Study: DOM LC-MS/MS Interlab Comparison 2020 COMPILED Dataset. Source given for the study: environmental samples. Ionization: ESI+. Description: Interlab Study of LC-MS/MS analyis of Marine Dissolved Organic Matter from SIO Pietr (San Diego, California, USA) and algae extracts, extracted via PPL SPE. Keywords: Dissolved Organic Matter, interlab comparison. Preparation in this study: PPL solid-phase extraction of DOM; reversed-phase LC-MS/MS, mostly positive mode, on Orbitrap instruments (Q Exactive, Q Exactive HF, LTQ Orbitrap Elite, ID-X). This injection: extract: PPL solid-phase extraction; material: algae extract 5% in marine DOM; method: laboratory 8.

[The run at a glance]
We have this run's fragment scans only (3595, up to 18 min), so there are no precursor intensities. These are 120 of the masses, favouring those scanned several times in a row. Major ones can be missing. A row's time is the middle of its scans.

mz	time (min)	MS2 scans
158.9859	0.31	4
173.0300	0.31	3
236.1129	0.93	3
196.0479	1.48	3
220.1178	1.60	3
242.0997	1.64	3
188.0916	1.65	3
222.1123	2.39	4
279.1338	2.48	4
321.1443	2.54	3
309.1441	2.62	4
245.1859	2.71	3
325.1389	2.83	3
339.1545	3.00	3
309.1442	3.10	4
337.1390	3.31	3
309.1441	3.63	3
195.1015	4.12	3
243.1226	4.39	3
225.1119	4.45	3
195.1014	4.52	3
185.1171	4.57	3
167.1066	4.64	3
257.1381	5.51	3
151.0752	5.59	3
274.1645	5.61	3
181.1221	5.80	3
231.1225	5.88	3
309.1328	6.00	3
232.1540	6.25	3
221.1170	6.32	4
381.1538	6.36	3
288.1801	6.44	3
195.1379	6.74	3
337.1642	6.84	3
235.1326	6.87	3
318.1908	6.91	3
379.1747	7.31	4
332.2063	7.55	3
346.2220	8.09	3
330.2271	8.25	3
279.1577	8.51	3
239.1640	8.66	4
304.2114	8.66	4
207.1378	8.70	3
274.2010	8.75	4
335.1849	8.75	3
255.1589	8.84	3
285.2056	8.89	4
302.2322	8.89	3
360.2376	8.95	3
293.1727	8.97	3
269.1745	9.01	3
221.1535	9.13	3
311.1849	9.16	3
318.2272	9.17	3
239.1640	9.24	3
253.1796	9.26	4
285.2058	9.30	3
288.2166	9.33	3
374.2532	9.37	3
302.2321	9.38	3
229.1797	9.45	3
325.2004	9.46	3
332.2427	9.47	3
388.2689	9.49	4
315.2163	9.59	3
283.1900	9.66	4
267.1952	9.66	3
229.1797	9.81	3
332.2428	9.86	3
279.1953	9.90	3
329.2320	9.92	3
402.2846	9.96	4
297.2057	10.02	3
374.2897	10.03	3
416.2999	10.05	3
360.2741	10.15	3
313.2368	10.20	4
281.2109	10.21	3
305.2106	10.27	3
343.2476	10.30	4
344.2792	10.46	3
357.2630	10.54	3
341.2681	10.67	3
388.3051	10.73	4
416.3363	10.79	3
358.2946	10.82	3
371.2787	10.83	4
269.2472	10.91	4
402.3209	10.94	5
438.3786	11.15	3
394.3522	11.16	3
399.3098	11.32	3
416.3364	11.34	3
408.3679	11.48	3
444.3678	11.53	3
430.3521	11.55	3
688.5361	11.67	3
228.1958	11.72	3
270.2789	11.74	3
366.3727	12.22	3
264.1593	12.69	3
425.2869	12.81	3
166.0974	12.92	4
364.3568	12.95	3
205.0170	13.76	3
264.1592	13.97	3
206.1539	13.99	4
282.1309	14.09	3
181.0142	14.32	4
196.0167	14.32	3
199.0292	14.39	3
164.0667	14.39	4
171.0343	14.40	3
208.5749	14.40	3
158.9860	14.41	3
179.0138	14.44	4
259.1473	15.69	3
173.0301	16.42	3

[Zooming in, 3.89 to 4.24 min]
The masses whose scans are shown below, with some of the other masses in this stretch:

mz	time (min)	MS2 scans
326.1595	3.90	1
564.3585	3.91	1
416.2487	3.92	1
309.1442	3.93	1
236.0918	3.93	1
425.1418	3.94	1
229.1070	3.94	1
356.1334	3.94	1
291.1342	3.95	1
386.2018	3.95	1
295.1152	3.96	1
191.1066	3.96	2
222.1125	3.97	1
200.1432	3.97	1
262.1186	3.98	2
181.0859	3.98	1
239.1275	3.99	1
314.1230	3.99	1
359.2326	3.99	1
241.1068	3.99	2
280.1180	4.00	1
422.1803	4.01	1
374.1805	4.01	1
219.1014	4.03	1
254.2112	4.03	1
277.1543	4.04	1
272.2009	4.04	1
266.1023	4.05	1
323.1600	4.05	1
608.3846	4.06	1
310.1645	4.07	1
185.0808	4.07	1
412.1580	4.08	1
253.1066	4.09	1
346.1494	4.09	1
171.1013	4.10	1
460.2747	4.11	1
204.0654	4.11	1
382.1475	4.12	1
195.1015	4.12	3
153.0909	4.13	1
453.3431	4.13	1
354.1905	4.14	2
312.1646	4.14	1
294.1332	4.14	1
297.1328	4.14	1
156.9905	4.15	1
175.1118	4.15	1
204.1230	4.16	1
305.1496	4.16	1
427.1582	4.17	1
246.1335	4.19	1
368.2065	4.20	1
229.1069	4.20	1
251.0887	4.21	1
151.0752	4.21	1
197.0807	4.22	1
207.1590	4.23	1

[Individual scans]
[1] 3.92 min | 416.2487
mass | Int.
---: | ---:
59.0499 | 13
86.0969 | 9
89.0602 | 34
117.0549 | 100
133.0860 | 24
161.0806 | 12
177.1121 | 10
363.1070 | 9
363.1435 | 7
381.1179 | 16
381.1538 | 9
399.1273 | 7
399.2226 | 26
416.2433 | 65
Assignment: Neutral losses: NH3 to 399.2226. Formula candidates: C17H38NO10+ 0.73. Under C17H38NO10+: fragments: 399.2226 C17H35O10+, 177.1121 C8H17O4+, 161.0806 C7H13O4+, 133.0860 C6H13O3+, 117.0549 C5H9O3+, 89.0602 C4H9O2+, 59.0499 C3H7O+.

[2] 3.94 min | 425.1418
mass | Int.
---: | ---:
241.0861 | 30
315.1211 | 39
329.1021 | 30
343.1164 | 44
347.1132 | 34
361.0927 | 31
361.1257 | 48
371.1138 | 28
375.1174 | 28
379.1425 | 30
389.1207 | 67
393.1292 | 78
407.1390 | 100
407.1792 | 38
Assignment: Neutral losses: 2 H2O to 389.1207, CH2O2 + H2O to 361.1257.

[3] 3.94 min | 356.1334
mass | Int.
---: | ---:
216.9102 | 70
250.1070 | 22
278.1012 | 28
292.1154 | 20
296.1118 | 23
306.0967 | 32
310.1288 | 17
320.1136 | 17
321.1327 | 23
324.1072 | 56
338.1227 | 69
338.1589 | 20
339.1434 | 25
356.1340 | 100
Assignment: Ion formula C16H22NO8+; adduct and structure open. This ion alone may not settle the call.

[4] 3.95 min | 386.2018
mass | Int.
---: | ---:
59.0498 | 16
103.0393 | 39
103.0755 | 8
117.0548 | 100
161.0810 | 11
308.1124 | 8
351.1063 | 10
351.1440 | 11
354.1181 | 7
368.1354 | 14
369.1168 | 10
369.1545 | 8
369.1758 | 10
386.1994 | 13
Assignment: Tentatively COC(=O)COCCOCCOCCOCCOCCOCC(=O)O or a related isomer (C15H28O10, [M+NH4]+). Estimated probability 0.51. Likely class: Carboxylic acids and derivatives.
Possible structures for C15H28O10 [M+NH4]+ (probability):
COC(=O)COCCOCCOCCOCCOCCOCC(=O)O (0.27)
other (0.73)
Peaks:
m/z 386.1994 precursor
m/z 369.1758 C15H29O10+
m/z 161.0810 C7H13O4+
m/z 117.0548 C5H9O3+
m/z 103.0755 C5H11O2+
m/z 103.0393 C4H7O3+
m/z 59.0498 C3H7O+

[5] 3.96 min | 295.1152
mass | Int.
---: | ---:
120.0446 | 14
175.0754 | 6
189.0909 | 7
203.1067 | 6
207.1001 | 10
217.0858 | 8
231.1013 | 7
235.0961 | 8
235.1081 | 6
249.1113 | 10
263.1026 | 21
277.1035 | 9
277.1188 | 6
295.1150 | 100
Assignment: Tentative composition C13H20NaO6+. This ion alone may not settle the call.

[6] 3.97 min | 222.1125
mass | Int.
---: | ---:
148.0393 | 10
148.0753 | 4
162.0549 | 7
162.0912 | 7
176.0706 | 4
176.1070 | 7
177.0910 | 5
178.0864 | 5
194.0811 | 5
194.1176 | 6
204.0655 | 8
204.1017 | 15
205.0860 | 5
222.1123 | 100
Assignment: Ion C12H16NO3+, likely [M+H]+ of C12H15NO3; structure open. Estimated probability 0.80.
Peaks:
m/z 222.1123 precursor
m/z 205.0860 C12H13O3+
m/z 204.1017 C12H14NO2+
m/z 194.1176 C11H16NO2+
m/z 194.0811 C10H12NO3+
m/z 178.0864 C10H12NO2+
m/z 177.0910 C11H13O2+
m/z 176.1070 C11H14NO+
m/z 176.0706 C10H10NO2+
m/z 162.0912 C10H12NO+
m/z 162.0549 C9H8NO2+
m/z 148.0753 C9H10NO+
m/z 148.0393 C8H6NO2+

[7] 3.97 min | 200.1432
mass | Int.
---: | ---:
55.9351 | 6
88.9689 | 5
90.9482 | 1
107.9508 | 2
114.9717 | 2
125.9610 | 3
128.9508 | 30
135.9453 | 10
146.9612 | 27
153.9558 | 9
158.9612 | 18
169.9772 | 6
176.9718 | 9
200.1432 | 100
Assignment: Likely inorganic or metal-containing ion. Estimated probability 0.80.

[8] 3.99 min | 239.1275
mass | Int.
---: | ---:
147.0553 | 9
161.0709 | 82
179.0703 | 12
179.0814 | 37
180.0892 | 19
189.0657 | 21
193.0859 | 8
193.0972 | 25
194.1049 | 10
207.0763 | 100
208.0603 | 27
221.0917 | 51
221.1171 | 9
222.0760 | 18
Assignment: Ion formula C13H19O4+; adduct and structure open. This scan alone may not settle the call.

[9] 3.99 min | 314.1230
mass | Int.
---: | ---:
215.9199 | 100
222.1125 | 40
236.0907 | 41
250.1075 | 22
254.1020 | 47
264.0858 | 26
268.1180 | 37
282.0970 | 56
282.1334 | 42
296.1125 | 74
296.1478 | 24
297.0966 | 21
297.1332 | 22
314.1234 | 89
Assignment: Tentative composition C14H20NO7+. This scan alone may not settle the call. Estimated probability 0.79.
Peaks:
m/z 314.1234 precursor
m/z 297.0966 C14H17O7+
m/z 296.1125 C14H18NO6+
m/z 282.0970 C13H16NO6+
m/z 268.1180 C13H18NO5+
m/z 254.1020 C12H16NO5+
m/z 250.1075 C13H16NO4+
m/z 222.1125 C12H16NO3+

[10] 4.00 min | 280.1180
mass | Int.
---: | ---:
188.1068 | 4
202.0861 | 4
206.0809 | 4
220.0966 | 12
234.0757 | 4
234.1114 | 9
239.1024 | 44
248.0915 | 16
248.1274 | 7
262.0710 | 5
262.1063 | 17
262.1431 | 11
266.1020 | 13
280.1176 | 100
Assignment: Tentative composition C14H18NO5+.

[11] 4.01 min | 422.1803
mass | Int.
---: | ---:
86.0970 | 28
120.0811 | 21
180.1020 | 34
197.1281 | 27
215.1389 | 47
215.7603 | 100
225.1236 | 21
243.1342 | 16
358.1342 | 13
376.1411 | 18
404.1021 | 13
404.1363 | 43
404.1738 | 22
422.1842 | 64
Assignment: By mass alone: 120.0811 C8H10N+, 86.0970 C5H12N+. Commonly read as 120.0811 (phenylalanine immonium), 86.0970 (leucine or isoleucine immonium), though other structures fit.

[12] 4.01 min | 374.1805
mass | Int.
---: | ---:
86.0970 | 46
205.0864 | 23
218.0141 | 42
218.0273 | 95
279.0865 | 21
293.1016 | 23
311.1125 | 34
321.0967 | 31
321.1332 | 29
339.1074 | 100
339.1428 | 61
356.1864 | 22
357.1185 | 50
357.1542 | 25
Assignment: Tentative composition C17H28NO8+.

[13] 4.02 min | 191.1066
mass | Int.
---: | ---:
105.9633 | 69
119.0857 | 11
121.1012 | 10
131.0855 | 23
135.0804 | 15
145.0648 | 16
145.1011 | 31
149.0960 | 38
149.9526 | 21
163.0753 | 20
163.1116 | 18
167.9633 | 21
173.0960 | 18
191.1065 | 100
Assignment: Ion formula C12H15O2+; adduct and structure open. Estimated probability 1.00.
Peaks:
m/z 191.1065 precursor
m/z 173.0960 C12H13O+
m/z 163.1116 C11H15O+
m/z 163.0753 C10H11O2+
m/z 149.0960 C10H13O+
m/z 145.1011 C11H13+
m/z 145.0648 C10H9O+
m/z 135.0804 C9H11O+
m/z 131.0855 C10H11+
m/z 121.1012 C9H13+
m/z 119.0857 C9H11+

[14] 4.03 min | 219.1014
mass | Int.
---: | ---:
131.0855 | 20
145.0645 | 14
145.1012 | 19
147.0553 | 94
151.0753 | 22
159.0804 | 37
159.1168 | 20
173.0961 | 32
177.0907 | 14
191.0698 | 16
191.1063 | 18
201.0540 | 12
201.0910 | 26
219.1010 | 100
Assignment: Ion formula C13H15O3+; adduct and structure open. Estimated probability 0.99.
Peaks:
m/z 219.1010 precursor
m/z 201.0910 C13H13O2+
m/z 191.1063 C12H15O2+
m/z 191.0698 C11H11O3+
m/z 177.0907 C11H13O2+
m/z 173.0961 C12H13O+
m/z 159.0804 C11H11O+
m/z 151.0753 C9H11O2+
m/z 145.1012 C11H13+
m/z 145.0645 C10H9O+
m/z 131.0855 C10H11+

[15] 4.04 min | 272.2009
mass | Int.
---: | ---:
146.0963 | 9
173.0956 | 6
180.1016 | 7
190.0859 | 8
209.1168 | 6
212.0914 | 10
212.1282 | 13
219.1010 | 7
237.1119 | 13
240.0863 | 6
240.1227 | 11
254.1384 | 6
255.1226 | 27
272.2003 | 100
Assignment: By mass alone: 146.0963 C10H12N+.

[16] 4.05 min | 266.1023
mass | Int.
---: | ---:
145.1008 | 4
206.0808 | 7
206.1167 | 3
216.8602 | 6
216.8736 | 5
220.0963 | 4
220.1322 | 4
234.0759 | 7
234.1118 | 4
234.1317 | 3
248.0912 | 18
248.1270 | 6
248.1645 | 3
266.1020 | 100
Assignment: Ion formula C13H16NO5+; adduct and structure open. Estimated probability 0.98.
Peaks:
m/z 266.1020 precursor
m/z 248.0912 C13H14NO4+
m/z 234.0759 C12H12NO4+
m/z 220.0963 C12H14NO3+
m/z 206.0808 C11H12NO3+
m/z 145.1008 C11H13+

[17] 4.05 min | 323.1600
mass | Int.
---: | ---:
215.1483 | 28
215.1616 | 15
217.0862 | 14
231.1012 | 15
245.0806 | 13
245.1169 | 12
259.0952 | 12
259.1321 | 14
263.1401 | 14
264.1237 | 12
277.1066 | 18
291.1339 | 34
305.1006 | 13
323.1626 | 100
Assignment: Tentative composition C16H23N2O5+. Estimated probability 0.60.
Peaks:
m/z 323.1626 precursor
m/z 291.1339 C15H19N2O4+
m/z 277.1066 C15H17O5+
m/z 264.1237 C14H18NO4+
m/z 263.1401 C14H19N2O3+
m/z 245.1169 C15H17O3+
m/z 245.0806 C14H13O4+
m/z 231.1012 C14H15O3+
m/z 217.0862 C13H13O3+

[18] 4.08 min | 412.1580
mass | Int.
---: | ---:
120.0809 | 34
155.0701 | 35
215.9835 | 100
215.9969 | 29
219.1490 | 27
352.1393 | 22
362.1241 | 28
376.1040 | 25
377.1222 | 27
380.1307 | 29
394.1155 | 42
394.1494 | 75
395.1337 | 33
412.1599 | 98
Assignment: Neutral losses: NH3 to 395.1337, H2O to 394.1494, H2O + NH3 to 377.1222. By mass alone: 155.0701 C8H11O3+, 120.0809 C8H10N+. Commonly read as 120.0809 (phenylalanine immonium), though other structures fit.

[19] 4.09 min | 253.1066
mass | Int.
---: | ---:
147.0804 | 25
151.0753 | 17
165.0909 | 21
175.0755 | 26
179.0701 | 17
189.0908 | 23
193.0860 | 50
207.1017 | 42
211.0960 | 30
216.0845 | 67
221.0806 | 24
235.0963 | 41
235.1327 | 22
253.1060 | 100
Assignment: Neutral losses: H2O to 235.0963, C2H2O to 211.0960, CH2O2 to 207.1017, C2H4O2 to 193.0860. By mass alone: 147.0804 C10H11O+.

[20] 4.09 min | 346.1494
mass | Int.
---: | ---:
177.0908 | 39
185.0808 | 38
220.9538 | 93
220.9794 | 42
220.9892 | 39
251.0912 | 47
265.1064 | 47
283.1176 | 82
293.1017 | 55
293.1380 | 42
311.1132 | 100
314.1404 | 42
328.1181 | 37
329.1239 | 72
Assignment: Ion formula C15H24NO8+; adduct and structure open. Estimated probability 0.90.
Possible structures for C15H20O8 [M+NH4]+ (probability):
CC1CC(O)C2(O)C13CC(OC(=O)C3O)C1(O)C(=O)OCC12C (0.14)
CC1C(O)CC2(O)C13CC(OC(=O)C3O)C1(O)C(=O)OCC12C (0.03)
other (0.83)
Peaks:
m/z 329.1239 C15H21O8+
m/z 311.1132 C15H19O7+
m/z 293.1017 C15H17O6+
m/z 283.1176 C14H19O6+
m/z 251.0912 C13H15O5+
m/z 185.0808 C9H13O4+
m/z 177.0908 C11H13O2+

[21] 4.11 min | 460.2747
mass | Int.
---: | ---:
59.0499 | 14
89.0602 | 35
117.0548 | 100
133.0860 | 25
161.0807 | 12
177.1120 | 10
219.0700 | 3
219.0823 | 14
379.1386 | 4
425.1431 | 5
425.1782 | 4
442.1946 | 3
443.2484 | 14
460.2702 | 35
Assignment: [M+NH4]+ of C19H38O11, probably COC(=O)COCCOCCOCCOCCOCCOCCOCCOCCO. Estimated probability 0.71.
Possible structures for C19H38O11 [M+NH4]+ (probability):
COC(=O)COCCOCCOCCOCCOCCOCCOCCOCCO (0.71)
O=C(O)CCOCCOCCOCCOCCOCCOCCOCCOCCO (0.05)
other (0.24)
Peaks:
m/z 443.2484 C19H39O11+
m/z 177.1120 C8H17O4+
m/z 161.0807 C7H13O4+
m/z 133.0860 C6H13O3+
m/z 117.0548 C5H9O3+
m/z 89.0602 C4H9O2+
m/z 59.0499 C3H7O+

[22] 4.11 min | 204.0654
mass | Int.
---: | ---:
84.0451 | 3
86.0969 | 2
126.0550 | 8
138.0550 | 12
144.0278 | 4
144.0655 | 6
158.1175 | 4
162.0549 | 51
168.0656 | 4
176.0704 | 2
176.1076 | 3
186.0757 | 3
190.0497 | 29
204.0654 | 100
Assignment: Ion C11H10NO3+, likely [M+H]+ of C11H9NO3; structure open. Estimated probability 0.89.
Peaks:
m/z 204.0654 precursor
m/z 190.0497 C10H8NO3+
m/z 176.0704 C10H10NO2+
m/z 162.0549 C9H8NO2+
m/z 138.0550 C7H8NO2+
m/z 84.0451 C4H6NO+

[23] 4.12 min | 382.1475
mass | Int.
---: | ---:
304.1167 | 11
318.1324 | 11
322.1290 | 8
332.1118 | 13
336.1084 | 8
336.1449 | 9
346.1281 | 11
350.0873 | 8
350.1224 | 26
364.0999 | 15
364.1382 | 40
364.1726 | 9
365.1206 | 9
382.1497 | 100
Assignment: Ion C18H24NO8+, likely [M+H]+ of C18H23NO8; structure open.

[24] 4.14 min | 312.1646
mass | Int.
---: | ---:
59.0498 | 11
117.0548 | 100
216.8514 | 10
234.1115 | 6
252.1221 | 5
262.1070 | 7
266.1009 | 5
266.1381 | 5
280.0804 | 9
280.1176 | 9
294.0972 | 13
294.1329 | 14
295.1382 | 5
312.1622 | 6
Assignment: Ion C12H26NO8+, likely [M+NH4]+ of C12H22O8; structure open. Estimated probability 0.97.
Possible structures for C12H22O8 [M+NH4]+ (probability):
COC(=O)COCCOCCOCCOCC(=O)OC (0.09)
CC(O)C(=O)OCCOCCOCCOC(=O)C(C)O (0.08)
O=C(O)CCOCCOCCOCCOCCC(=O)O (0.06)
COCC(=O)OCCOCCOCCOC(=O)COC (0.04)
other (0.73)
Peaks:
m/z 312.1622 precursor
m/z 117.0548 C5H9O3+
m/z 59.0498 C3H7O+

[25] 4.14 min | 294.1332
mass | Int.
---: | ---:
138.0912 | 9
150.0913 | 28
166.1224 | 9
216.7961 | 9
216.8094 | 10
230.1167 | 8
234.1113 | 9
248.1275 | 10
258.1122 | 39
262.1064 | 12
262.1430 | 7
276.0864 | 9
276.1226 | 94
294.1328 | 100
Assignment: Ion C15H20NO5+, likely [M+H]+ of C15H19NO5; structure open. Estimated probability 0.86.
Peaks:
m/z 294.1328 precursor
m/z 276.1226 C15H18NO4+
m/z 258.1122 C15H16NO3+
m/z 166.1224 C10H16NO+
m/z 150.0913 C9H12NO+
m/z 138.0912 C8H12NO+

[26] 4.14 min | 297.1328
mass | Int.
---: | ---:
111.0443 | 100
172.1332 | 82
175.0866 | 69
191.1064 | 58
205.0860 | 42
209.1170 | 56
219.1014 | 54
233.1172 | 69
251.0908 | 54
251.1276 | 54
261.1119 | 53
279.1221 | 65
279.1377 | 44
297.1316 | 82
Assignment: Neutral losses: H2O to 279.1221, CH2O2 to 251.1276, C2H6O to 251.0908, CH2O2 + H2O to 233.1172. By mass alone: 111.0443 C6H7O2+.

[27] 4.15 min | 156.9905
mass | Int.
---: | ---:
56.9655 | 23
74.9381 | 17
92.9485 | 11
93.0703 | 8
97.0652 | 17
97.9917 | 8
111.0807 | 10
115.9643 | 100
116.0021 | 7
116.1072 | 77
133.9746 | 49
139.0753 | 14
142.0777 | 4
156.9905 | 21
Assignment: Likely inorganic or metal-containing ion. This scan alone may not settle the call. Estimated probability 0.78.

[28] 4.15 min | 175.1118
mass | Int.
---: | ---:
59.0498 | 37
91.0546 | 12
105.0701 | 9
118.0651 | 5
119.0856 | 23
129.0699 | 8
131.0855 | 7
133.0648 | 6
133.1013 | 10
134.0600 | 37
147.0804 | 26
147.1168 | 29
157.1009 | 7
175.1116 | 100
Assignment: Ion formula C12H15O+; adduct and structure open. Estimated probability 0.98.
Peaks:
m/z 175.1116 precursor
m/z 157.1009 C12H13+
m/z 147.1168 C11H15+
m/z 147.0804 C10H11O+
m/z 133.1013 C10H13+
m/z 133.0648 C9H9O+
m/z 131.0855 C10H11+
m/z 129.0699 C10H9+
m/z 119.0856 C9H11+
m/z 105.0701 C8H9+
m/z 91.0546 C7H7+
m/z 59.0498 C3H7O+

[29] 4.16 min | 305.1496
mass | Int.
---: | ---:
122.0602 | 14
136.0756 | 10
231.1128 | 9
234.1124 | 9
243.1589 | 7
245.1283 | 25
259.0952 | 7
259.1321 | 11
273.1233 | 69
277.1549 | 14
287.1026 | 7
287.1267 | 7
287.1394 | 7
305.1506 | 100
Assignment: Ion C16H21N2O4+, likely [M+H]+ of C16H20N2O4; structure open. Estimated probability 0.84.
Peaks:
m/z 305.1506 precursor
m/z 287.1394 C16H19N2O3+
m/z 277.1549 C15H21N2O3+
m/z 273.1233 C15H17N2O3+
m/z 245.1283 C14H17N2O2+
m/z 234.1124 C13H16NO3+
m/z 231.1128 C13H15N2O2+
m/z 136.0756 C8H10NO+
m/z 122.0602 C7H8NO+

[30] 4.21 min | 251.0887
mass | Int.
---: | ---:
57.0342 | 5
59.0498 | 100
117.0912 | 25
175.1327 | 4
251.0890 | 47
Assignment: Ion formula C11H16NaO5+; adduct and structure open. This ion alone may not settle the call. Estimated probability 0.92.
Peaks:
m/z 251.0890 precursor
m/z 117.0912 C6H13O2+
m/z 59.0498 C3H7O+
m/z 57.0342 C3H5O+

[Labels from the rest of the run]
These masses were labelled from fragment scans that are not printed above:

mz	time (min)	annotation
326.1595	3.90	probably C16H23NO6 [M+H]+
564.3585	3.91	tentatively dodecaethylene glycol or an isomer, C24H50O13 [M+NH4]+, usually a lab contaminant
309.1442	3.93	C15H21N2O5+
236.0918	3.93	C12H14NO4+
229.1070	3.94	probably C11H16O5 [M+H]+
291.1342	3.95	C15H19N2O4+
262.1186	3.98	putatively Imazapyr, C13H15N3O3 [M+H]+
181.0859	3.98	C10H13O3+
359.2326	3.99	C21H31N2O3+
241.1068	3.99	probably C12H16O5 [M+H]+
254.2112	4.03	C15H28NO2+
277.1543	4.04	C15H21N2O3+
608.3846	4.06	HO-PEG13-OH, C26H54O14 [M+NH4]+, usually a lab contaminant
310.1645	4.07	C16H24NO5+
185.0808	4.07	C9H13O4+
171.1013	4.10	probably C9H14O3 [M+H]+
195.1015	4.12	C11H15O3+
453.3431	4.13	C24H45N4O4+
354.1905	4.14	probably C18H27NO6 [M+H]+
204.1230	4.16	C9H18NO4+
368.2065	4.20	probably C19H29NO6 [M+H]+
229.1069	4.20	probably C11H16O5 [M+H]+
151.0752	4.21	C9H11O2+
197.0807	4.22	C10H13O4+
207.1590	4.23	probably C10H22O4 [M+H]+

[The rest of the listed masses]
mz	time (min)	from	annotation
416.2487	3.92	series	likely an ethoxylated polymer, one of a series with steps of C2H4O
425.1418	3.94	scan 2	unknown
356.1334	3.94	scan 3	probably C16H22NO8+
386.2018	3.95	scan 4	tentatively COC(=O)COCCOCCOCCOCCOCCOCC(=O)O or an isomer, C15H28O10 [M+NH4]+, usually a lab contaminant
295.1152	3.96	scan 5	tentatively C13H20NaO6+
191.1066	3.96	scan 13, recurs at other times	C12H15O2+ (perhaps background, or a peak's tail)
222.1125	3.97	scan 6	probably C12H15NO3 [M+H]+
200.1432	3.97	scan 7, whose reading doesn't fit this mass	unknown
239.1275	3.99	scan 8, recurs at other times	probably C13H19O4+ (perhaps background, or a peak's tail)
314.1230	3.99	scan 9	tentatively C14H20NO7+
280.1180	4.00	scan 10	tentatively C14H18NO5+
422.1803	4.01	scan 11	unknown
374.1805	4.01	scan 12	tentatively C17H28NO8+
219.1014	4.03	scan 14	C13H15O3+
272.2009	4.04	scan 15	unknown
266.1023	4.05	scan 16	C13H16NO5+
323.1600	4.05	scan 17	tentatively C16H23N2O5+
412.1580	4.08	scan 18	unknown
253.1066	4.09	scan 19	unknown
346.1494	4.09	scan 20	C15H24NO8+
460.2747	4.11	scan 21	likely COC(=O)COCCOCCOCCOCCOCCOCCOCCOCCO, C19H38O11 [M+NH4]+, usually a lab contaminant
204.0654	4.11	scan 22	probably C11H9NO3 [M+H]+
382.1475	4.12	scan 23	probably C18H23NO8 [M+H]+
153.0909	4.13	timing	probably [M+H-H2O]+ of the molecule that gives 171.1013 (C9H14O3)
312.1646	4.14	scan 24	probably C12H22O8 [M+NH4]+
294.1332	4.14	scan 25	probably C15H19NO5 [M+H]+
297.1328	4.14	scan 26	unknown
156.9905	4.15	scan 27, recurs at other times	probably an inorganic or metal-containing ion (perhaps background, or a peak's tail)
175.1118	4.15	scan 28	C12H15O+
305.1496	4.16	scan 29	probably C16H20N2O4 [M+H]+
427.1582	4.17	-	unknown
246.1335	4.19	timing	probably [M+NH4]+ of the molecule that gives 229.1069 (C11H16O5)
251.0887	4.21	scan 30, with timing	probably [M+Na]+ of the molecule that gives 229.1069 (C11H16O5)

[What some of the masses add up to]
- At 4.10 min, 2 masses probably come from one molecule, C9H14O3: 171.1013 [M+H]+ and 153.0909 [M+H-H2O]+.
- At 4.20 min, 3 masses probably come from one molecule, C11H16O5: 229.1069 [M+H]+, 251.0887 [M+Na]+ and 246.1335 [M+NH4]+.